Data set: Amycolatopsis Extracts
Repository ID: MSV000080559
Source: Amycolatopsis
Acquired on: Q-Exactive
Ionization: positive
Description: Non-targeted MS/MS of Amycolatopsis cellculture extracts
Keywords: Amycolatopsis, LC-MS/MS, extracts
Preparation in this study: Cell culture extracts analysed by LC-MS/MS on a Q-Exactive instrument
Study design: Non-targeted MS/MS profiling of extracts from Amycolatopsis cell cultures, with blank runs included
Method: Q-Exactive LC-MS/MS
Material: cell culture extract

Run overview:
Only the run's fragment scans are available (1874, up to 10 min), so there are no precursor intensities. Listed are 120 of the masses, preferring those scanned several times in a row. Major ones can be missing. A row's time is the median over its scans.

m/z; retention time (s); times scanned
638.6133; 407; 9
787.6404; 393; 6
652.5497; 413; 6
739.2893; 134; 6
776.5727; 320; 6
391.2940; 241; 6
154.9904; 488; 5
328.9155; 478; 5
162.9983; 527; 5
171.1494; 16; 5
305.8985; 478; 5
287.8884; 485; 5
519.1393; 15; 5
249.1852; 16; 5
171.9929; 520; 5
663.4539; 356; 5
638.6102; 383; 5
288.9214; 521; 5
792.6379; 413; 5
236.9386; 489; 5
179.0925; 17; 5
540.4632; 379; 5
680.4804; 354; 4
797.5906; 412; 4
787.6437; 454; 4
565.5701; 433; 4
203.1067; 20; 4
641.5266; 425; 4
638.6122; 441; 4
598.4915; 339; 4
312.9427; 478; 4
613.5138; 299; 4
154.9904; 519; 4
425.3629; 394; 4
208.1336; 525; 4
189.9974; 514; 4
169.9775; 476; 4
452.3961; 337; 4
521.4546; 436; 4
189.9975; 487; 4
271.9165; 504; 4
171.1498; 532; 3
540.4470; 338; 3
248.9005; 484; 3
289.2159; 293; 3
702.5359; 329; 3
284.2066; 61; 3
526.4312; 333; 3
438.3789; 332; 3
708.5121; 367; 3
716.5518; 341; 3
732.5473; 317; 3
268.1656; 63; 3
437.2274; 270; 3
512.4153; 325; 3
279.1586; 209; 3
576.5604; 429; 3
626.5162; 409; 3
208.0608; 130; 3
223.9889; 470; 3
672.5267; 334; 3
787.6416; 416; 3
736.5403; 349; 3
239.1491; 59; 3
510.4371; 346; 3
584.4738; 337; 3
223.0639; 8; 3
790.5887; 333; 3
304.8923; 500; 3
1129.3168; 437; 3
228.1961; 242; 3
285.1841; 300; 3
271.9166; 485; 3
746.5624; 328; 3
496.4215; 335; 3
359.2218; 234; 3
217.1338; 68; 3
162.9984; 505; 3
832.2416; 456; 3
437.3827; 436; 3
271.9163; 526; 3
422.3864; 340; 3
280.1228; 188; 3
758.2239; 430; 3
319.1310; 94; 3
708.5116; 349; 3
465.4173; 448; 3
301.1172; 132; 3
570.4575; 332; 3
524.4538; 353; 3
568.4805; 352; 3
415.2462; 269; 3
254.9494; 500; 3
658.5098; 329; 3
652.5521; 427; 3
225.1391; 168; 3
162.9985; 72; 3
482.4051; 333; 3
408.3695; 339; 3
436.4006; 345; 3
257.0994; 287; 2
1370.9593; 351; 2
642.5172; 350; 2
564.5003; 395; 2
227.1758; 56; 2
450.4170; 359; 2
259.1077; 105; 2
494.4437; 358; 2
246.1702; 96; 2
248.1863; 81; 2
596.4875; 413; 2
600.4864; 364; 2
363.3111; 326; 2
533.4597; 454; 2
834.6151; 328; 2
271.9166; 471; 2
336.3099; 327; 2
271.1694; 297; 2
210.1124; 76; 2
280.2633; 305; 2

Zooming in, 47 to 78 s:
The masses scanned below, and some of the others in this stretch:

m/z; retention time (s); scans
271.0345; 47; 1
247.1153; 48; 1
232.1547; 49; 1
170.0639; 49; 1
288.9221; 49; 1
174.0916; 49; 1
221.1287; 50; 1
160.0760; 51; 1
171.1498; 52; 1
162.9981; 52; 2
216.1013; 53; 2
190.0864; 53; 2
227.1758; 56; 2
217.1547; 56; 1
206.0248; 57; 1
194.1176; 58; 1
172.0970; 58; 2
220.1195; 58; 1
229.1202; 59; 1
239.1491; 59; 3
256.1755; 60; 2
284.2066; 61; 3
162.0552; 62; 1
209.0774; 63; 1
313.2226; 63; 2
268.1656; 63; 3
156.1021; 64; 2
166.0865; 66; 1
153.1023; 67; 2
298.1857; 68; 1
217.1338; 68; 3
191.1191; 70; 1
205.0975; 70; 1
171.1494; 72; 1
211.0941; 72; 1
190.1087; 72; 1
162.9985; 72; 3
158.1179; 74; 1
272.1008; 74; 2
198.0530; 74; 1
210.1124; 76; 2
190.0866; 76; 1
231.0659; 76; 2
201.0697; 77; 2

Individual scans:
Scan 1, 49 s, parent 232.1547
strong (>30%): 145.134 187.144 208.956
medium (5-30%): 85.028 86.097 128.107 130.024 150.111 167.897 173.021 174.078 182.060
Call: The ion is C11H22NO4+. A better scan would help confirm this.

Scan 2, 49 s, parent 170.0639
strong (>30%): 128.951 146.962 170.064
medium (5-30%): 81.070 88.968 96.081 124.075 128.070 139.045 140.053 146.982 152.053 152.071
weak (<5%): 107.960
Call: The ion is C8H12NOS+. Another ion of the same compound would help confirm this.

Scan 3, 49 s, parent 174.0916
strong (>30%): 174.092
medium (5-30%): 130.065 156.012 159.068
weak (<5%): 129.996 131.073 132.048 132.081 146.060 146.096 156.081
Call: The ion is C11H12NO+.

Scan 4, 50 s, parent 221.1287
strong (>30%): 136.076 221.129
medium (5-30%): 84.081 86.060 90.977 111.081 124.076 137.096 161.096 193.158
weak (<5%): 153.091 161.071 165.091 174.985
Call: Ion C12H17N2O2+, likely [M+H]+ of C12H16N2O2; structure open.
Annotated peaks:
- 84.081 C5H10N+ (C7H7NO2 lost)
- 86.060 C4H8NO+ (C8H9NO lost)
- 111.081 C7H11O+ (C5H6N2O lost)
- 124.076 C7H10NO+ (C5H7NO lost)
- 136.076 C8H10NO+ (C4H7NO lost)
- 137.096 C9H13O+ (C3H4N2O lost)
- 153.091 C9H13O2+ (C3H4N2 lost)
- 161.071 C9H9N2O+ (C3H8O lost)
- 161.096 C11H13O+ (CH4N2O lost)
- 165.091 C10H13O2+ (C2H4N2 lost)
- 221.129 precursor

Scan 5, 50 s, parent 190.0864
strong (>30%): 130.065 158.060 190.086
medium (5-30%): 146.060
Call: Ion C11H12NO2+, likely [M+H]+ of C11H11NO2; structure open.
Annotated peaks:
- 130.065 C9H8N+ (C2H4O2 lost)
- 146.060 C9H8NO+ (C2H4O lost)
- 158.060 C10H8NO+ (CH4O lost)
- 190.086 precursor

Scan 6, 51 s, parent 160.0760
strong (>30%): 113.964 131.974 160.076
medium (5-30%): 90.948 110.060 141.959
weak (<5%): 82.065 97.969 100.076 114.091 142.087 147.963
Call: Ion formula probably C10H10NO+. This spectrum alone may not be enough to confirm it. Some main peaks are unassigned, so the spectrum may be mixed.

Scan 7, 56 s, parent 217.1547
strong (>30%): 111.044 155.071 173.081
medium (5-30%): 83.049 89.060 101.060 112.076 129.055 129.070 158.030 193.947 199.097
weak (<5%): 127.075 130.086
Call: Ion formula probably C10H21N2O3+. Another ion of the same compound would help confirm this.

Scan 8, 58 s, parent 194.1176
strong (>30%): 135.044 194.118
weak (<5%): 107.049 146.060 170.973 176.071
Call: The ion is C11H16NO2+.
Annotated peaks:
- 107.049 C7H7O+ (C4H9NO lost)
- 135.044 C8H7O2+ (C3H9N lost)
- 194.118 precursor

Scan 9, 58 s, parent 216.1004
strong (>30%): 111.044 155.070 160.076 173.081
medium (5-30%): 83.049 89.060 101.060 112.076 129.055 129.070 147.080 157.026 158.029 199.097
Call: The ion is C11H15NNaO2+. Another ion of the same compound would help confirm this.
Annotated peaks:
- 83.049 C5H7O+ (C6H8NNaO lost)
- 101.060 C5H9O2+ (C6H6NNa lost)
- 111.044 C6H7O2+ (C5H8NNa lost)
- 112.076 C6H10NO+ (C5H5NaO lost)
- 129.055 C7H8NNa+•
- 129.070 C10H9+
- 155.070 C9H10NNa+•
- 157.026 C8H6NaO2+ (C3H9N lost)
- 160.076 C10H10NO+
- 173.081 C9H12NNaO+•

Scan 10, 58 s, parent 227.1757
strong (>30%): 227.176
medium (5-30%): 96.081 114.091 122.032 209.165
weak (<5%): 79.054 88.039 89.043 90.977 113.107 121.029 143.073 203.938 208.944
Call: The ion is C12H23N2O2+.
Annotated peaks:
- 79.054 C6H7+ (C6H16N2O2 lost)
- 88.039 C3H6NO2+ (C9H17N lost)
- 96.081 C6H10N+ (C6H13NO2 lost)
- 113.107 C6H13N2+ (C6H10O2 lost)
- 114.091 C6H12NO+ (C6H11NO lost)
- 121.029 C7H5O2+
- 209.165 C12H21N2O+ (H2O lost)
- 227.176 precursor

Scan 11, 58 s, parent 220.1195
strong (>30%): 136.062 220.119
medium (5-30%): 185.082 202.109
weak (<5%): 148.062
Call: C10H13N5O, seen as [M+H]+; assigned to Zeatin, CC(=CCNc1nc[nH]c2ncnc1-2)CO. Likely class: Imidazopyrimidines.
Chance of each structure for C10H13N5O [M+H]+:
- 0.93 Zeatin, CC(=CCNc1nc[nH]c2ncnc1-2)CO
- 0.07 none of these
Annotated peaks:
- 136.062 C5H6N5+ protonated adenine
- 185.082 C10H9N4+ (H2O + NH3 lost)
- 202.109 C10H12N5+ (H2O lost)
- 220.119 precursor

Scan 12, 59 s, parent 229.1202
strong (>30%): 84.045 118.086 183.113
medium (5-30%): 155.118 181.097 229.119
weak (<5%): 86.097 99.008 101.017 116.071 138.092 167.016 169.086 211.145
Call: [M+H]+ of C10H16N2O4; a weak lead is Pyroglutamylvaline, CC(C)C(NC(=O)C1CCC(=O)N1)C(=O)O or something close to it.
Annotated peaks:
- 84.045 C4H6NO+ (C6H11NO3 lost)
- 116.071 C5H10NO2+ (C5H7NO2 lost)
- 118.086 C5H12NO2+ (C5H5NO2 lost)
- 155.118 C8H15N2O+ (C2H2O3 lost)
- 181.097 C9H13N2O2+ (CH4O2 lost)
- 183.113 C9H15N2O2+ (CH2O2 lost)
- 229.119 precursor

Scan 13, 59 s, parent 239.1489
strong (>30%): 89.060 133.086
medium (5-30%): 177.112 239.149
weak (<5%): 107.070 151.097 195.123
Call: The ion is C10H23O6+. Possibly formed in the source.
Annotated peaks:
- 89.060 C4H9O2+ (C6H14O4 lost)
- 133.086 C6H13O3+ (C4H10O3 lost)
- 177.112 C8H17O4+ (C2H6O2 lost)
- 239.149 precursor

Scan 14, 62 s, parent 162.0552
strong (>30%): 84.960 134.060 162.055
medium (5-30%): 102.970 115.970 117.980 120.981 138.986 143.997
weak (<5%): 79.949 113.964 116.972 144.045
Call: Ion formula probably C9H8NO2+. Possibly formed in the source.

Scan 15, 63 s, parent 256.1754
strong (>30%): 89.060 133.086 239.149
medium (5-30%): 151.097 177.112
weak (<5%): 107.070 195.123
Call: C10H22O6, seen as [M+NH4]+; assigned to pentaethylene glycol, OCCOCCOCCOCCOCCO.
Chance of each structure for C10H22O6 [M+NH4]+:
- 0.91 pentaethylene glycol, OCCOCCOCCOCCOCCO
- 0.09 none of these
Annotated peaks:
- 89.060 C4H9O2+ (piece *CCOCCO)
- 133.086 C6H13O3+ (piece *CCOCCOCCO)
- 151.097 C6H15O4+ (piece *OCCOCCOCCO)
- 177.112 C8H17O4+ (piece *CCOCCOCCOCCO)
- 195.123 C8H19O5+ (piece *OCCOCCOCCOCCO)
- 239.149 C10H23O6+ (NH3 lost)

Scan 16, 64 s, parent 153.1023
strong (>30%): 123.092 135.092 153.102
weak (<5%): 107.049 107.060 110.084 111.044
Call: Ion C8H13N2O+, likely [M+H]+ of C8H12N2O; structure open.
Annotated peaks:
- 123.092 C7H11N2+ (CH2O lost)
- 135.092 C8H11N2+ (H2O lost)
- 153.102 precursor

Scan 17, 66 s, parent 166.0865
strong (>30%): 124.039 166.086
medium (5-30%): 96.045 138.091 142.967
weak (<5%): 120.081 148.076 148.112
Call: Ion C9H12NO2+, likely [M+H]+ of C9H11NO2; structure open.
Annotated peaks:
- 96.045 C5H6NO+ (C4H6O lost)
- 120.081 C8H10N+ (CH2O2 lost)
- 124.039 C6H6NO2+ (C3H6 lost)
- 138.091 C8H12NO+ (CO lost)
- 148.076 C9H10NO+ (H2O lost)
- 166.086 precursor

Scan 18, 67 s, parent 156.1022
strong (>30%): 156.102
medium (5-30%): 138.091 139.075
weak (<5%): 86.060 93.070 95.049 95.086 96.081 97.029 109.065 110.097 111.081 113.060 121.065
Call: Ion C8H14NO2+, likely [M+H]+ of C8H13NO2; structure open.
Annotated peaks:
- 86.060 C4H8NO+ (C4H6O lost)
- 93.070 C7H9+ (CH5NO2 lost)
- 95.049 C6H7O+ (C2H7NO lost)
- 95.086 C7H11+ (CH3NO2 lost)
- 96.081 C6H10N+ (C2H4O2 lost)
- 97.029 C5H5O2+ (C3H9N lost)
- 109.065 C7H9O+ (CH5NO lost)
- 110.097 C7H12N+ (CH2O2 lost)
- 111.081 C7H11O+ (CH3NO lost)
- 113.060 C6H9O2+ (C2H5N lost)
- 121.065 C8H9O+ (H2O + NH3 lost)
- 138.091 C8H12NO+ (H2O lost)
- 139.075 C8H11O2+ (NH3 lost)
- 156.102 precursor

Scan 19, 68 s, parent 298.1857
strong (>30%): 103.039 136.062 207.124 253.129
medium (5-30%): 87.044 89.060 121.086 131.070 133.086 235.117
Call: Ion formula probably C12H28NO7+. A better scan would help confirm this.
Chance of each structure for C12H24O7 [M+NH4]+:
- 0.30 CCOC(=O)COCCOCCOCCOCCO
- 0.70 none of these
Annotated peaks:
- 87.044 C4H7O2+
- 89.060 C4H9O2+
- 103.039 C4H7O3+
- 121.086 C5H13O3+ (C7H15NO4 lost)
- 131.070 C6H11O3+
- 133.086 C6H13O3+ (C6H15NO4 lost)
- 207.124 C9H19O5+ (C3H9NO2 lost)
- 235.117 C10H19O6+
- 253.129 C10H21O7+ (C2H7N lost)

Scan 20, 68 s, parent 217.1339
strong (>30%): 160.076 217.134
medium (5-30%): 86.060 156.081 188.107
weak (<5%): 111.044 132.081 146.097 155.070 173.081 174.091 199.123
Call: Ion C13H17N2O+, likely [M+H]+ of C13H16N2O; structure open.
Annotated peaks:
- 86.060 C4H8NO+ (C9H9N lost)
- 132.081 C9H10N+ (C4H7NO lost)
- 156.081 C11H10N+ (C2H7NO lost)
- 160.076 C10H10NO+ (C3H7N lost)
- 174.091 C11H12NO+ (C2H5N lost)
- 188.107 C12H14NO+ (CH3N lost)
- 199.123 C13H15N2+ (H2O lost)
- 217.134 precursor

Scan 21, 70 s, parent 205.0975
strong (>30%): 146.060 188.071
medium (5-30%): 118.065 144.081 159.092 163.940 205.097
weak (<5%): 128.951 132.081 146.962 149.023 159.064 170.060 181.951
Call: Level 2: Tryptophan | C11H12N2O2 | [M+H]+ | NC(Cc1c[nH]c2ccccc12)C(=O)O Could also be O=C(O)CNCc1c[nH]c2ccccc12.
Annotated peaks:
- 118.065 C8H8N+ (C3H5NO2 lost)
- 132.081 C9H10N+ (C2H3NO2 lost)
- 144.081 C10H10N+ (CH3NO2 lost)
- 146.060 C9H8NO+ (C2H5NO lost)
- 159.092 C10H11N2+ (CH2O2 lost)
- 170.060 C11H8NO+ (H2O + NH3 lost)
- 188.071 C11H10NO2+ (NH3 lost)
- 205.097 precursor

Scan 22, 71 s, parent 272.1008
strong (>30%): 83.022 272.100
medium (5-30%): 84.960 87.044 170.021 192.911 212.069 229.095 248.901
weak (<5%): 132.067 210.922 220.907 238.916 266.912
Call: Ion C12H15N3NaO3+, likely [M+Na]+ of C12H15N3O3; structure open.
Annotated peaks:
- 87.044 C4H7O2+ (C8H8N3NaO lost)
- 170.021 C8H5NNaO2+ (C4H10N2O lost)
- 212.069 C11H11NNaO2+ (CH4N2O lost)
- 229.095 C11H14N2NaO2+ (HNCO lost)
- 272.100 precursor

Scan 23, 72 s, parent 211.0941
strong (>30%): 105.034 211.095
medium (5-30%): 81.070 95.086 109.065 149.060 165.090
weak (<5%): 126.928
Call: Small ions: 95.086 C7H11+, 81.070 C6H9+. Ranked ion formulas (unconfirmed): C9H16NaO4+, score 0.17. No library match.

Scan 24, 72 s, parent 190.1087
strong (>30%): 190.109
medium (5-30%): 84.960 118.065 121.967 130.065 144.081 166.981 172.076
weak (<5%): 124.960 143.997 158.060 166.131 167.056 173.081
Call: Ion formula probably C8H16NO4+. A better scan would help confirm this.

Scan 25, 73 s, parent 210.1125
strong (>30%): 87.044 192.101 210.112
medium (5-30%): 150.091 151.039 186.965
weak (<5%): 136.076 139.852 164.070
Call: The ion is C11H16NO3+.
Chance of each structure for C11H15NO3 [M+H]+:
- 0.32 4-(4-methoxyanilino)butanoic acid, COc1ccc(NCCCC(=O)O)cc1
- 0.68 none of these
Annotated peaks:
- 87.044 C4H7O2+ (C7H9NO lost)
- 136.076 C8H10NO+ (C3H6O2 lost)
- 150.091 C9H12NO+ (C2H4O2 lost)
- 151.039 C8H7O3+ (C3H9N lost)
- 164.070 C9H10NO2+ (C2H6O lost)
- 192.101 C11H14NO2+ (H2O lost)
- 210.112 precursor

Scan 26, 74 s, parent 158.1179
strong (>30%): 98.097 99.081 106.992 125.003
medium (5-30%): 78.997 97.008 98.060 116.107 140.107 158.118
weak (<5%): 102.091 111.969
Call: The ion is C8H16NO2+.
Annotated peaks:
- 98.060 C5H8NO+ (C3H8O lost)
- 98.097 C6H12N+ (C2H4O2 lost)
- 99.081 C6H11O+ (C2H5NO lost)
- 116.107 C6H14NO+ (C2H2O lost)
- 140.107 C8H14NO+ (H2O lost)
- 158.118 precursor

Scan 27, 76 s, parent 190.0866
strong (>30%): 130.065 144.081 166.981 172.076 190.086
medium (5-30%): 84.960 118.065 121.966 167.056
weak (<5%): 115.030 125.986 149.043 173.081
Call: Ion C11H12NO2+, likely [M+H]+ of C11H11NO2; structure open. Likely class: Indoles and derivatives.
Chance of each structure for C11H11NO2 [M+H]+:
- 0.24 2-hydroxy-3-(1H-indol-3-yl)propanal, O=CC(O)Cc1c[nH]c2ccccc12
- 0.05 2-hydroxy-3-(1H-indol-2-yl)propanal, O=CC(O)Cc1cc2ccccc2[nH]1
- 0.71 none of these
Annotated peaks:
- 118.065 C8H8N+ (C3H4O2 lost)
- 130.065 C9H8N+ (C2H4O2 lost)
- 144.081 C10H10N+ (CH2O2 lost)
- 172.076 C11H10NO+ (H2O lost)
- 190.086 precursor

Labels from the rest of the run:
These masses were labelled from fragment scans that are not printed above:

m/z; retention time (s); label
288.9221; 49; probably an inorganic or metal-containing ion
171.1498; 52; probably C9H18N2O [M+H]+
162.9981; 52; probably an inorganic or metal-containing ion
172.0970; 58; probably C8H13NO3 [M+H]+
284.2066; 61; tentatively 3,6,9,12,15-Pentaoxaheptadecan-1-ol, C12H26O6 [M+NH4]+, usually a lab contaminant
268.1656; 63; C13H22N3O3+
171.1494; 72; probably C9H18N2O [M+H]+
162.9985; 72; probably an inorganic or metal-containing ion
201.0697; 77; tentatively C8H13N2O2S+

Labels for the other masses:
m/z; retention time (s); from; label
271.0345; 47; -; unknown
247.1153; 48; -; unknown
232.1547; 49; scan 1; probably C11H22NO4+
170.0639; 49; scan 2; probably C8H12NOS+
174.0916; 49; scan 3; probably C11H12NO+
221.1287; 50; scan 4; probably C12H16N2O2 [M+H]+
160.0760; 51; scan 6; tentatively C10H10NO+ (the spectrum may be mixed)
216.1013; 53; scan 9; probably C11H15NNaO2+
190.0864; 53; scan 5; probably C11H11NO2 [M+H]+
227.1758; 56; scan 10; C12H23N2O2+
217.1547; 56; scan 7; tentatively C10H21N2O3+
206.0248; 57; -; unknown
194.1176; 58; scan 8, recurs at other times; C11H16NO2+ (perhaps background, or a peak's tail)
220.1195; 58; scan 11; Zeatin, C10H13N5O [M+H]+
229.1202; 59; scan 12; tentatively Pyroglutamylvaline or an isomer, C10H16N2O4 [M+H]+
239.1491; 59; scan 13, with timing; probably [M+H]+ of the molecule that gives 256.1755 (pentaethylene glycol), usually a lab contaminant
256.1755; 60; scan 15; pentaethylene glycol, C10H22O6 [M+NH4]+, usually a lab contaminant
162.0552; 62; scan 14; tentatively C9H8NO2+
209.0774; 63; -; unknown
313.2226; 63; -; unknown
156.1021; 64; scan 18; probably C8H13NO2 [M+H]+
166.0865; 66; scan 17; probably C9H11NO2 [M+H]+
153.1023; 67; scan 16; probably C8H12N2O [M+H]+
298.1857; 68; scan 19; tentatively C12H28NO7+
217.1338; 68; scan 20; probably C13H16N2O [M+H]+
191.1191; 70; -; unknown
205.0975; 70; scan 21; putatively Tryptophan or an isomer, C11H12N2O2 [M+H]+
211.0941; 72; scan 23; unknown
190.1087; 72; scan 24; tentatively C8H16NO4+
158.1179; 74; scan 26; C8H16NO2+
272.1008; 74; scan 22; probably C12H15N3O3 [M+Na]+
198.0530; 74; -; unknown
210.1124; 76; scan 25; C11H16NO3+
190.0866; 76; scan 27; probably C11H11NO2 [M+H]+
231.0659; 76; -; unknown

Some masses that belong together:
- At 60 s, 2 masses probably come from one molecule, pentaethylene glycol (C10H22O6), usually a lab contaminant: 256.1755 [M+NH4]+ and 239.1491 [M+H]+.